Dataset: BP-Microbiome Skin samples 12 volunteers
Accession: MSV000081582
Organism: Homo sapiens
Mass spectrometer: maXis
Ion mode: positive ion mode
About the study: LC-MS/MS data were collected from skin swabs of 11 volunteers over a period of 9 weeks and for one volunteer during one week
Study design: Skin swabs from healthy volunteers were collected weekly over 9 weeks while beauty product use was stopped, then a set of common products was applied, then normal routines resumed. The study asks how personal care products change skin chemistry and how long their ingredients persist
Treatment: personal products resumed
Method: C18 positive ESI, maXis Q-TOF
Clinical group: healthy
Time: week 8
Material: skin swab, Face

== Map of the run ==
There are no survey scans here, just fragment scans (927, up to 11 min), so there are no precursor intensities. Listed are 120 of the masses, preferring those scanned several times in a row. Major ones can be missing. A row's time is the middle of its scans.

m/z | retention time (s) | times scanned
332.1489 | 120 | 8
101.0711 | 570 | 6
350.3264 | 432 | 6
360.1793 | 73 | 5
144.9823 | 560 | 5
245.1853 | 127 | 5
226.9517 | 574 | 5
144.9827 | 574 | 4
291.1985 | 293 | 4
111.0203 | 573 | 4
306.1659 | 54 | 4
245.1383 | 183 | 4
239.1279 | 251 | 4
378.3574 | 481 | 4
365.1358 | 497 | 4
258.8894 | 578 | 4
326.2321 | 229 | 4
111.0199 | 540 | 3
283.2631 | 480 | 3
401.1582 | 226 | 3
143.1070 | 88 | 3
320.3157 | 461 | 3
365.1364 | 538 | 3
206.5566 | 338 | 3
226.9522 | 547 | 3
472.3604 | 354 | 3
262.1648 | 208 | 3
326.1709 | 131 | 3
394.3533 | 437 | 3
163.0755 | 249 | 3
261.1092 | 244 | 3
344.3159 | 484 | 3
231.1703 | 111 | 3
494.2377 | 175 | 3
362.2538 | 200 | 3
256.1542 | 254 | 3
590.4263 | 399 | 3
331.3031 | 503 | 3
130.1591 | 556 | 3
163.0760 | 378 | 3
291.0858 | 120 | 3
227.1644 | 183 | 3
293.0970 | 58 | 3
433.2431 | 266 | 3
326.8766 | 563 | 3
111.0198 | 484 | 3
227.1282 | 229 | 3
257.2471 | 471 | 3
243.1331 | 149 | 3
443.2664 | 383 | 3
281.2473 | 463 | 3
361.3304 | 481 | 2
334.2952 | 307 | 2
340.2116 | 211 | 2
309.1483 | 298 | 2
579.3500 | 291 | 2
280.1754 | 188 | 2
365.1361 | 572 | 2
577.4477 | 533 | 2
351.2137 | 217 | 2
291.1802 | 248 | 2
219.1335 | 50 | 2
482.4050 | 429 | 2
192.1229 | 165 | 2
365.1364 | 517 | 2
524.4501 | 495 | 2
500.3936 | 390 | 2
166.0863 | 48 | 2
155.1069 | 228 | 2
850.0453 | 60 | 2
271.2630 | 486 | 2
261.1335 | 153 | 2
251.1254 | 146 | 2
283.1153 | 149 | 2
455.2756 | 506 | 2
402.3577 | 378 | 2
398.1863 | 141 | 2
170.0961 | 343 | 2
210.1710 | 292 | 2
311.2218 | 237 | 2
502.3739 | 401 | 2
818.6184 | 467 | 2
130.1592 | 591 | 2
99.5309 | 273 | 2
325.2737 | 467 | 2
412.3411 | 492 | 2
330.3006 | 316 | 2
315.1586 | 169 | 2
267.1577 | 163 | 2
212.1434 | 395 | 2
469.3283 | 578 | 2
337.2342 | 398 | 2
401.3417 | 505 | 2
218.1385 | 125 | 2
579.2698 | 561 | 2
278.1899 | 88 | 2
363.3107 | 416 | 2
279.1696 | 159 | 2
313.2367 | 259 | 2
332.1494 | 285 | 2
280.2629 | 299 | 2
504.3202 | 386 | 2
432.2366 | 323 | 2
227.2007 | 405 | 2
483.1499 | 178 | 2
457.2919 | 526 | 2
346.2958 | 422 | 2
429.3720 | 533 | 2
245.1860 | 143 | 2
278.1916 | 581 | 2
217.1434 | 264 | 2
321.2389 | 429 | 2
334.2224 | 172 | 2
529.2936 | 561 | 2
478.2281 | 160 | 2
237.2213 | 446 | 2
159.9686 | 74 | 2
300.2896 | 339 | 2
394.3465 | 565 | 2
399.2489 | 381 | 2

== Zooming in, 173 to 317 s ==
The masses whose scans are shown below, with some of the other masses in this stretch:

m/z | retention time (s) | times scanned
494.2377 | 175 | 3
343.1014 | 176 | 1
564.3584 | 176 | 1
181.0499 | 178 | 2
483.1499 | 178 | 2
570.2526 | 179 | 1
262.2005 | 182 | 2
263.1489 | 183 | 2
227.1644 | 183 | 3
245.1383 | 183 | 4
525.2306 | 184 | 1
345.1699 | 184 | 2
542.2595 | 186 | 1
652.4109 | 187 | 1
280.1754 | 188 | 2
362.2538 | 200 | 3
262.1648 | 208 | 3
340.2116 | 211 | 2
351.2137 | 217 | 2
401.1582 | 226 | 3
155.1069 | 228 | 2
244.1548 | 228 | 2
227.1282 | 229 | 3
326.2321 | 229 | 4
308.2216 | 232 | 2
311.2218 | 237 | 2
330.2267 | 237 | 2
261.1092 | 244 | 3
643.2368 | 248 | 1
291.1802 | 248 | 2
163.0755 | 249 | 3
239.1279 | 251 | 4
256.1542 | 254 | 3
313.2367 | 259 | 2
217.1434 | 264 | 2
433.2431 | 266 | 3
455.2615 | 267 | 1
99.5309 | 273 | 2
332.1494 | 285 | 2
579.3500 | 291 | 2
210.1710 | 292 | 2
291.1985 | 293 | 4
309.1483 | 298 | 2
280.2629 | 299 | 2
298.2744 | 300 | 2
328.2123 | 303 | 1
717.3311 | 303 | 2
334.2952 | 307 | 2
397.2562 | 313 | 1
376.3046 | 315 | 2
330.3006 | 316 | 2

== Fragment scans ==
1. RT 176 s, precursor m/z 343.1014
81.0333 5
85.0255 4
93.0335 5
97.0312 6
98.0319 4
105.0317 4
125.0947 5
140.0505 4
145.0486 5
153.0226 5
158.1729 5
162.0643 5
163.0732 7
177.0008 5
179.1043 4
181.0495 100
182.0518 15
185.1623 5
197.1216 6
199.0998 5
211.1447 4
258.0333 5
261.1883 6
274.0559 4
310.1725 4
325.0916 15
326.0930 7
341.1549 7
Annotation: Best ion formula, uncertain: C15H19O9+. A better scan would help confirm this. Estimated probability 0.82.
Peak assignments: 81.0333 C5H5O+; 93.0335 C6H5O+; 125.0947 C8H13O+; 145.0486 C6H9O4+; 181.0495 C9H9O4+; 325.0916 C15H17O8+ loss of H2O

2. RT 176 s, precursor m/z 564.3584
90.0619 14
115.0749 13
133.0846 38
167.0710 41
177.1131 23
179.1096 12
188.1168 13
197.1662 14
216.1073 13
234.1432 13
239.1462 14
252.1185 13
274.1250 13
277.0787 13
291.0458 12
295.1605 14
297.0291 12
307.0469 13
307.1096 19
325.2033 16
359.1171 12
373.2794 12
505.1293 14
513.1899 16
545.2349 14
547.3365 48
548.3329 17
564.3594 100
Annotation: Best ion formula, uncertain: C24H54NO13+.

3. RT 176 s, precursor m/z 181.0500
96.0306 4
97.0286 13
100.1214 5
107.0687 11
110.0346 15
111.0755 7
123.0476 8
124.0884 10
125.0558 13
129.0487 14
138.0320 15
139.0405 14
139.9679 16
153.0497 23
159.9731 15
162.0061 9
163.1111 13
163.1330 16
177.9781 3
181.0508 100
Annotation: Best ion formula, uncertain: C9H9O4+. A better scan would help confirm this.

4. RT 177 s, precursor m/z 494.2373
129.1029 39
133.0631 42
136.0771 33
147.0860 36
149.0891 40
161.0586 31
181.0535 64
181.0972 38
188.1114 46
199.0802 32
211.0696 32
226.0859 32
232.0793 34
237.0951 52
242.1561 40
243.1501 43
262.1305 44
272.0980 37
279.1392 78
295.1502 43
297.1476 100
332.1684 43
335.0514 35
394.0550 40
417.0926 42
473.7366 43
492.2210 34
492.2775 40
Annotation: Best ion formula, uncertain: C25H36NO9+. A better scan would help confirm this.

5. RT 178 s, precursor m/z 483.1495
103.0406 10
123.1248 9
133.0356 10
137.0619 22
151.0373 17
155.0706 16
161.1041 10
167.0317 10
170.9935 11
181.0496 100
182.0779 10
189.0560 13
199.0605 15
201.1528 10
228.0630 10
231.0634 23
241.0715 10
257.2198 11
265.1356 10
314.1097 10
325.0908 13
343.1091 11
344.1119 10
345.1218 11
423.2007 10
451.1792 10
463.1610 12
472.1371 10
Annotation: Best ion formula, uncertain: C22H27O12+. This ion alone may not settle the call. Estimated probability 0.85.
Peak assignments: 151.0373 C8H7O3+; 155.0706 C8H11O3+; 181.0496 C9H9O4+; 189.0560 C11H9O3+; 199.0605 C9H11O5+; 231.0634 C13H11O4+; 241.0715 C11H13O6+; 325.0908 C15H17O8+

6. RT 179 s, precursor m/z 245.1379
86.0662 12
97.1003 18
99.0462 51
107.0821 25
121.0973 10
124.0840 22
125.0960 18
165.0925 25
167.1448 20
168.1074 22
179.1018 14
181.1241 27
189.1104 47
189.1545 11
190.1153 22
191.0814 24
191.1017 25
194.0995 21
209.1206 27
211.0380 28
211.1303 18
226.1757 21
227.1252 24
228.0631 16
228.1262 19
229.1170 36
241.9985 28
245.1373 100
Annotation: Best ion formula, uncertain: C12H21O5+. A better scan would help confirm this. Much of the strong signal is not assigned to this ion.

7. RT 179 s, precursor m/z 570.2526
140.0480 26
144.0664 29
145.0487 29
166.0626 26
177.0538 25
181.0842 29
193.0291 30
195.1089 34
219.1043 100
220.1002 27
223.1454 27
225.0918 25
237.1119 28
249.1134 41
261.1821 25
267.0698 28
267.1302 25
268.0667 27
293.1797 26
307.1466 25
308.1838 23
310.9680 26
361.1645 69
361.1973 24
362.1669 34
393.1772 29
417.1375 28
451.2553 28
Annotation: Best ion formula, uncertain: C27H40NO12+. A better scan would help confirm this. Estimated probability 0.84.
Peak assignments: 145.0487 C6H9O4+; 177.0538 C10H9O3+; 181.0842 C10H13O3+; 225.0918 C15H13O2+; 237.1119 C13H17O4+; 249.1134 C14H17O4+; 267.0698 C9H15O9+; 268.0667 C8H14NO9+; 307.1466 C24H19+; 308.1838 C17H26NO4+; 361.1645 C20H25O6+; 361.1973 C21H29O5+; 393.1772 C17H29O10+; 417.1375 C18H25O11+

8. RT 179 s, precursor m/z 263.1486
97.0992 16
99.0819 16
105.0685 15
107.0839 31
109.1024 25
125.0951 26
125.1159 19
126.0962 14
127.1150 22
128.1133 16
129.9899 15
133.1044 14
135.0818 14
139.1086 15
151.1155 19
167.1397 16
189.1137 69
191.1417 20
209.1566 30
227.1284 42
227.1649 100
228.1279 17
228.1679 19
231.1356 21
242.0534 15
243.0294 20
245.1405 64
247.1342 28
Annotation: Composition C12H23O6+; not identified further. A better scan would help confirm this. Much of the strong signal is not assigned to this ion.

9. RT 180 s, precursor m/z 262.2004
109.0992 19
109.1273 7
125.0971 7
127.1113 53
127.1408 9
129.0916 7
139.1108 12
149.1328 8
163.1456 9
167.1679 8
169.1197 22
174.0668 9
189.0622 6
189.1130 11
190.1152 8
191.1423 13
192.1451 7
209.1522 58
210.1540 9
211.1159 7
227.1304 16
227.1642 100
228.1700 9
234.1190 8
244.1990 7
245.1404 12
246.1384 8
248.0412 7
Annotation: C13H28NO4+; most likely C13H24O4 as [M+NH4]+. No structure assigned. Estimated probability 0.93.
Peak assignments: 125.0971 C8H13O+; 127.1113 C8H15O+; 129.0916 C7H13O2+; 139.1108 C9H15O+; 149.1328 C11H17+; 189.1130 C9H17O4+ loss of C4H11N; 191.1423 C13H19O+; 209.1522 C13H21O2+ loss of 2 H2O + NH3; 227.1642 C13H23O3+ loss of H2O + NH3

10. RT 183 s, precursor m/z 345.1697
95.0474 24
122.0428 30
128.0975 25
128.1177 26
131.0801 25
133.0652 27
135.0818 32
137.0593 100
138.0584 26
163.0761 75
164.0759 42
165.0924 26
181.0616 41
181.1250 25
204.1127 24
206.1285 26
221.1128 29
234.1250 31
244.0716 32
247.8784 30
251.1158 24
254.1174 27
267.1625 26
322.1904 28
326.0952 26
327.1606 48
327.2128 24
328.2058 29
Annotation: C20H25O5+; most likely C20H24O5 as [M+H]+. No structure assigned. Much of the strong signal is not assigned to this ion.

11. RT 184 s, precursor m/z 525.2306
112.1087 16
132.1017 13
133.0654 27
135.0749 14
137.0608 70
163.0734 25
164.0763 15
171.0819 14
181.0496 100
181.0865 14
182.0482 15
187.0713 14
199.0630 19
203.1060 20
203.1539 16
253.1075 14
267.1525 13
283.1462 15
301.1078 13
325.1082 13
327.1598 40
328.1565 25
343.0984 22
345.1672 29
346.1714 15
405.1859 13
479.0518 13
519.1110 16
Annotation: Best ion formula, uncertain: C26H37O11+. A better scan would help confirm this.

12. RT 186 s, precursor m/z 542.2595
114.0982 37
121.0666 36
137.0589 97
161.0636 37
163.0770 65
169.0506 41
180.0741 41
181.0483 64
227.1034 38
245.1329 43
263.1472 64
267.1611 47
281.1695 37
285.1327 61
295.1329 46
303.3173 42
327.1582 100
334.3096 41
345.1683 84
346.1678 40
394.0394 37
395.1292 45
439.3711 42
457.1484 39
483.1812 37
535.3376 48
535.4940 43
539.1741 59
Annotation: Best ion formula, uncertain: C26H40NO11+. A better scan would help confirm this.

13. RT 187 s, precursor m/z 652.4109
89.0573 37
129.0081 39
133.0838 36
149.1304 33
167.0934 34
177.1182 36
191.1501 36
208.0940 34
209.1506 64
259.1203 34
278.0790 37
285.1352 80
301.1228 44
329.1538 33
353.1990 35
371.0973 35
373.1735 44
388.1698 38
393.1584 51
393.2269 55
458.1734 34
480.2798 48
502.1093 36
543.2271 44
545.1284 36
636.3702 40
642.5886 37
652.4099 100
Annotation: Best ion formula, uncertain: C28H62NO15+. A better scan would help confirm this. Much of the strong signal is not assigned to this ion.

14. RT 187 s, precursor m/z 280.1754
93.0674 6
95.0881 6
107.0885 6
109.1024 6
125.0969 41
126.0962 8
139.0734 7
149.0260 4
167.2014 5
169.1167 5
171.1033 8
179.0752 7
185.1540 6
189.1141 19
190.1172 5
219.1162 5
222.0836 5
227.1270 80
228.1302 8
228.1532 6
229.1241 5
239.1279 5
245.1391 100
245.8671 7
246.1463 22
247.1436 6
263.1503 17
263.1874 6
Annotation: Tentatively the lipid MG 9:1;O2 (C12H22O6, [M+NH4]+). Estimated probability 0.53.
Peak assignments: 109.1024 C8H13+; 125.0969 C8H13O+; 185.1540 C11H21O2+ loss of CH5NO4; 227.1270 C12H19O4+ loss of 2 H2O + NH3; 245.1391 C12H21O5+ loss of H2O + NH3; 263.1503 C12H23O6+ loss of NH3

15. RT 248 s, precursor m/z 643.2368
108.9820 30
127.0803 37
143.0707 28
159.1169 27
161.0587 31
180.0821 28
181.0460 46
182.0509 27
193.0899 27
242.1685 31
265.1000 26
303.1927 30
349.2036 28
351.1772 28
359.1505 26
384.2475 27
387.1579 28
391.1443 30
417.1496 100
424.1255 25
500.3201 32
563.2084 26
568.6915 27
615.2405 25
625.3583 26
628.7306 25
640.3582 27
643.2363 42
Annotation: Mass differences fit CO to 615.2405. By mass alone: 159.1169 C12H15+.

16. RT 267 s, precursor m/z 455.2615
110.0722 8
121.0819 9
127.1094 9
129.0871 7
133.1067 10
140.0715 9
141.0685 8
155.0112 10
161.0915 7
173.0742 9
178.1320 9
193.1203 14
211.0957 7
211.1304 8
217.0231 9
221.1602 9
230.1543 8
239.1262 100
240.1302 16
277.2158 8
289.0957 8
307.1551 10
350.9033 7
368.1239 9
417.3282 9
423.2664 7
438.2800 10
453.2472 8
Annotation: C22H40NaO8+; most likely C11H20O4 as [2M+Na]+. No structure assigned. This ion alone may not settle the call. Estimated probability 0.93.
Peak assignments: 193.1203 C10H18NaO2+; 211.1304 C10H20NaO3+

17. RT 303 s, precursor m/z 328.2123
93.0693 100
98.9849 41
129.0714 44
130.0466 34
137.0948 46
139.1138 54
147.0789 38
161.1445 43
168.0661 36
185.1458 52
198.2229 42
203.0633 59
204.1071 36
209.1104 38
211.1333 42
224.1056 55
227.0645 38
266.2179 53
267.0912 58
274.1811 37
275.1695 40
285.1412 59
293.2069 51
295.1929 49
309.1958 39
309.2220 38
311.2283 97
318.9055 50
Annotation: Best ion formula, uncertain: C17H30NO5+. The call may need more than this one scan. Much of the strong signal is not assigned to this ion.

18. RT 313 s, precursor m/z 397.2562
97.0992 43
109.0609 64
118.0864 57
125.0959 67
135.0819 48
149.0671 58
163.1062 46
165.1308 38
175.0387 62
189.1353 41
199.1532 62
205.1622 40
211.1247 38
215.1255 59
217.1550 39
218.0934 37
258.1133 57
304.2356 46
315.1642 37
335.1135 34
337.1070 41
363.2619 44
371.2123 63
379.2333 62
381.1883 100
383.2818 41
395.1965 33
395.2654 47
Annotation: By mass alone: 163.1062 C6H15N2O3+, 118.0864 C5H12NO2+.

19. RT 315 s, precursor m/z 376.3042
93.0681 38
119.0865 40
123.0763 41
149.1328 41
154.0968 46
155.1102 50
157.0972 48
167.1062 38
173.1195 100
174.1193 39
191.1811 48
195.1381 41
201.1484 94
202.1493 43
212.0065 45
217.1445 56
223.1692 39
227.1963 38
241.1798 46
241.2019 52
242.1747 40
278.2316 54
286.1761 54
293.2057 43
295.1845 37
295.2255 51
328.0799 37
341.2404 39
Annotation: Best ion formula, uncertain: C20H42NO5+. A better scan would help confirm this. Much of the strong signal is not assigned to this ion.

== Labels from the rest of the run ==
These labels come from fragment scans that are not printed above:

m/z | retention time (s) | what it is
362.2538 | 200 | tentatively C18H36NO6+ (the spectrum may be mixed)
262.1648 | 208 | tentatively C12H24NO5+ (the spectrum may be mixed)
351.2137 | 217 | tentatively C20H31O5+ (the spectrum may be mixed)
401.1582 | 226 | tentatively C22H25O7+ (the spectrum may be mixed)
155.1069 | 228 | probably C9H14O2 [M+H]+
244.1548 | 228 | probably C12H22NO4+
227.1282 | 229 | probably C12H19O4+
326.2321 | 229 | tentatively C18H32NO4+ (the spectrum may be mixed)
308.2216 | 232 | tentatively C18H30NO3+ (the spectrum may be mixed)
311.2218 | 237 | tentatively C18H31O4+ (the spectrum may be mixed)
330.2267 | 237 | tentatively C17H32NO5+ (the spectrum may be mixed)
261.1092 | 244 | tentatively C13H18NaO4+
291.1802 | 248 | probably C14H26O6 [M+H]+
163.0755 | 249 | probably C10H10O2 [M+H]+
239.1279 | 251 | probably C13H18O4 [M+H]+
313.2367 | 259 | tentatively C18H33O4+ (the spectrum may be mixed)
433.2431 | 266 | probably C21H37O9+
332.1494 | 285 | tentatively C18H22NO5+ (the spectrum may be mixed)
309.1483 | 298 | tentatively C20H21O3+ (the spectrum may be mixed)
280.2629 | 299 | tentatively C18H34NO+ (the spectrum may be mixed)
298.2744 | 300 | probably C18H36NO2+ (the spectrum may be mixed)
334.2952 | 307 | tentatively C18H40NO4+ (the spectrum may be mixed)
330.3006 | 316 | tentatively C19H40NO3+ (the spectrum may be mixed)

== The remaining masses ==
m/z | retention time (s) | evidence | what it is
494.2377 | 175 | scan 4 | tentatively C25H36NO9+
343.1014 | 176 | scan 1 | tentatively C15H19O9+
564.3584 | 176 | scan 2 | tentatively C24H54NO13+
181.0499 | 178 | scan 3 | tentatively C9H9O4+
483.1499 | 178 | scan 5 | tentatively C22H27O12+
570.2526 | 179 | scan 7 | tentatively C27H40NO12+
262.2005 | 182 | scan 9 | probably C13H24O4 [M+NH4]+
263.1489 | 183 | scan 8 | probably C12H23O6+ (the spectrum may be mixed)
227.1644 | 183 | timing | probably [M+H-H2O]+ of the molecule that gives 262.2005 (C13H24O4)
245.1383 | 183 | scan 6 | tentatively C12H21O5+ (the spectrum may be mixed)
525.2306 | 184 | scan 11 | tentatively C26H37O11+
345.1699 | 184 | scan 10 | probably C20H24O5 [M+H]+ (the spectrum may be mixed)
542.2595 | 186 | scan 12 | tentatively C26H40NO11+
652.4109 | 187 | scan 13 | tentatively C28H62NO15+ (the spectrum may be mixed)
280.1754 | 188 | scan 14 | tentatively MG 9:1;O2, C12H22O6 [M+NH4]+
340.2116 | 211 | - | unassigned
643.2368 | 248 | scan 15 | unassigned
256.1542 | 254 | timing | probably [M+NH4]+ of the molecule that gives 239.1279 (C13H18O4)
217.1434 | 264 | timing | probably [M+H]+ of the molecule that gives 455.2615 (C11H20O4)
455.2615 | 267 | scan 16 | probably C11H20O4 [2M+Na]+
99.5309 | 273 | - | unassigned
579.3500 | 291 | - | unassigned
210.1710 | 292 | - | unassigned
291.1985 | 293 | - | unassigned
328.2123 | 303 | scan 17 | tentatively C17H30NO5+ (the spectrum may be mixed)
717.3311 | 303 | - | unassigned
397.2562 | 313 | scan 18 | unassigned
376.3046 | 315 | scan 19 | tentatively C20H42NO5+ (the spectrum may be mixed)

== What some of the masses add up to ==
- At 182 s, 2 masses probably come from one molecule, C13H24O4: 262.2005 [M+NH4]+ and 227.1644 [M+H-H2O]+.
- At 251 s, 2 masses probably come from one molecule, C13H18O4: 239.1279 [M+H]+ and 256.1542 [M+NH4]+.
- At 267 s, 2 masses probably come from one molecule, C11H20O4: 455.2615 [2M+Na]+ and 217.1434 [M+H]+.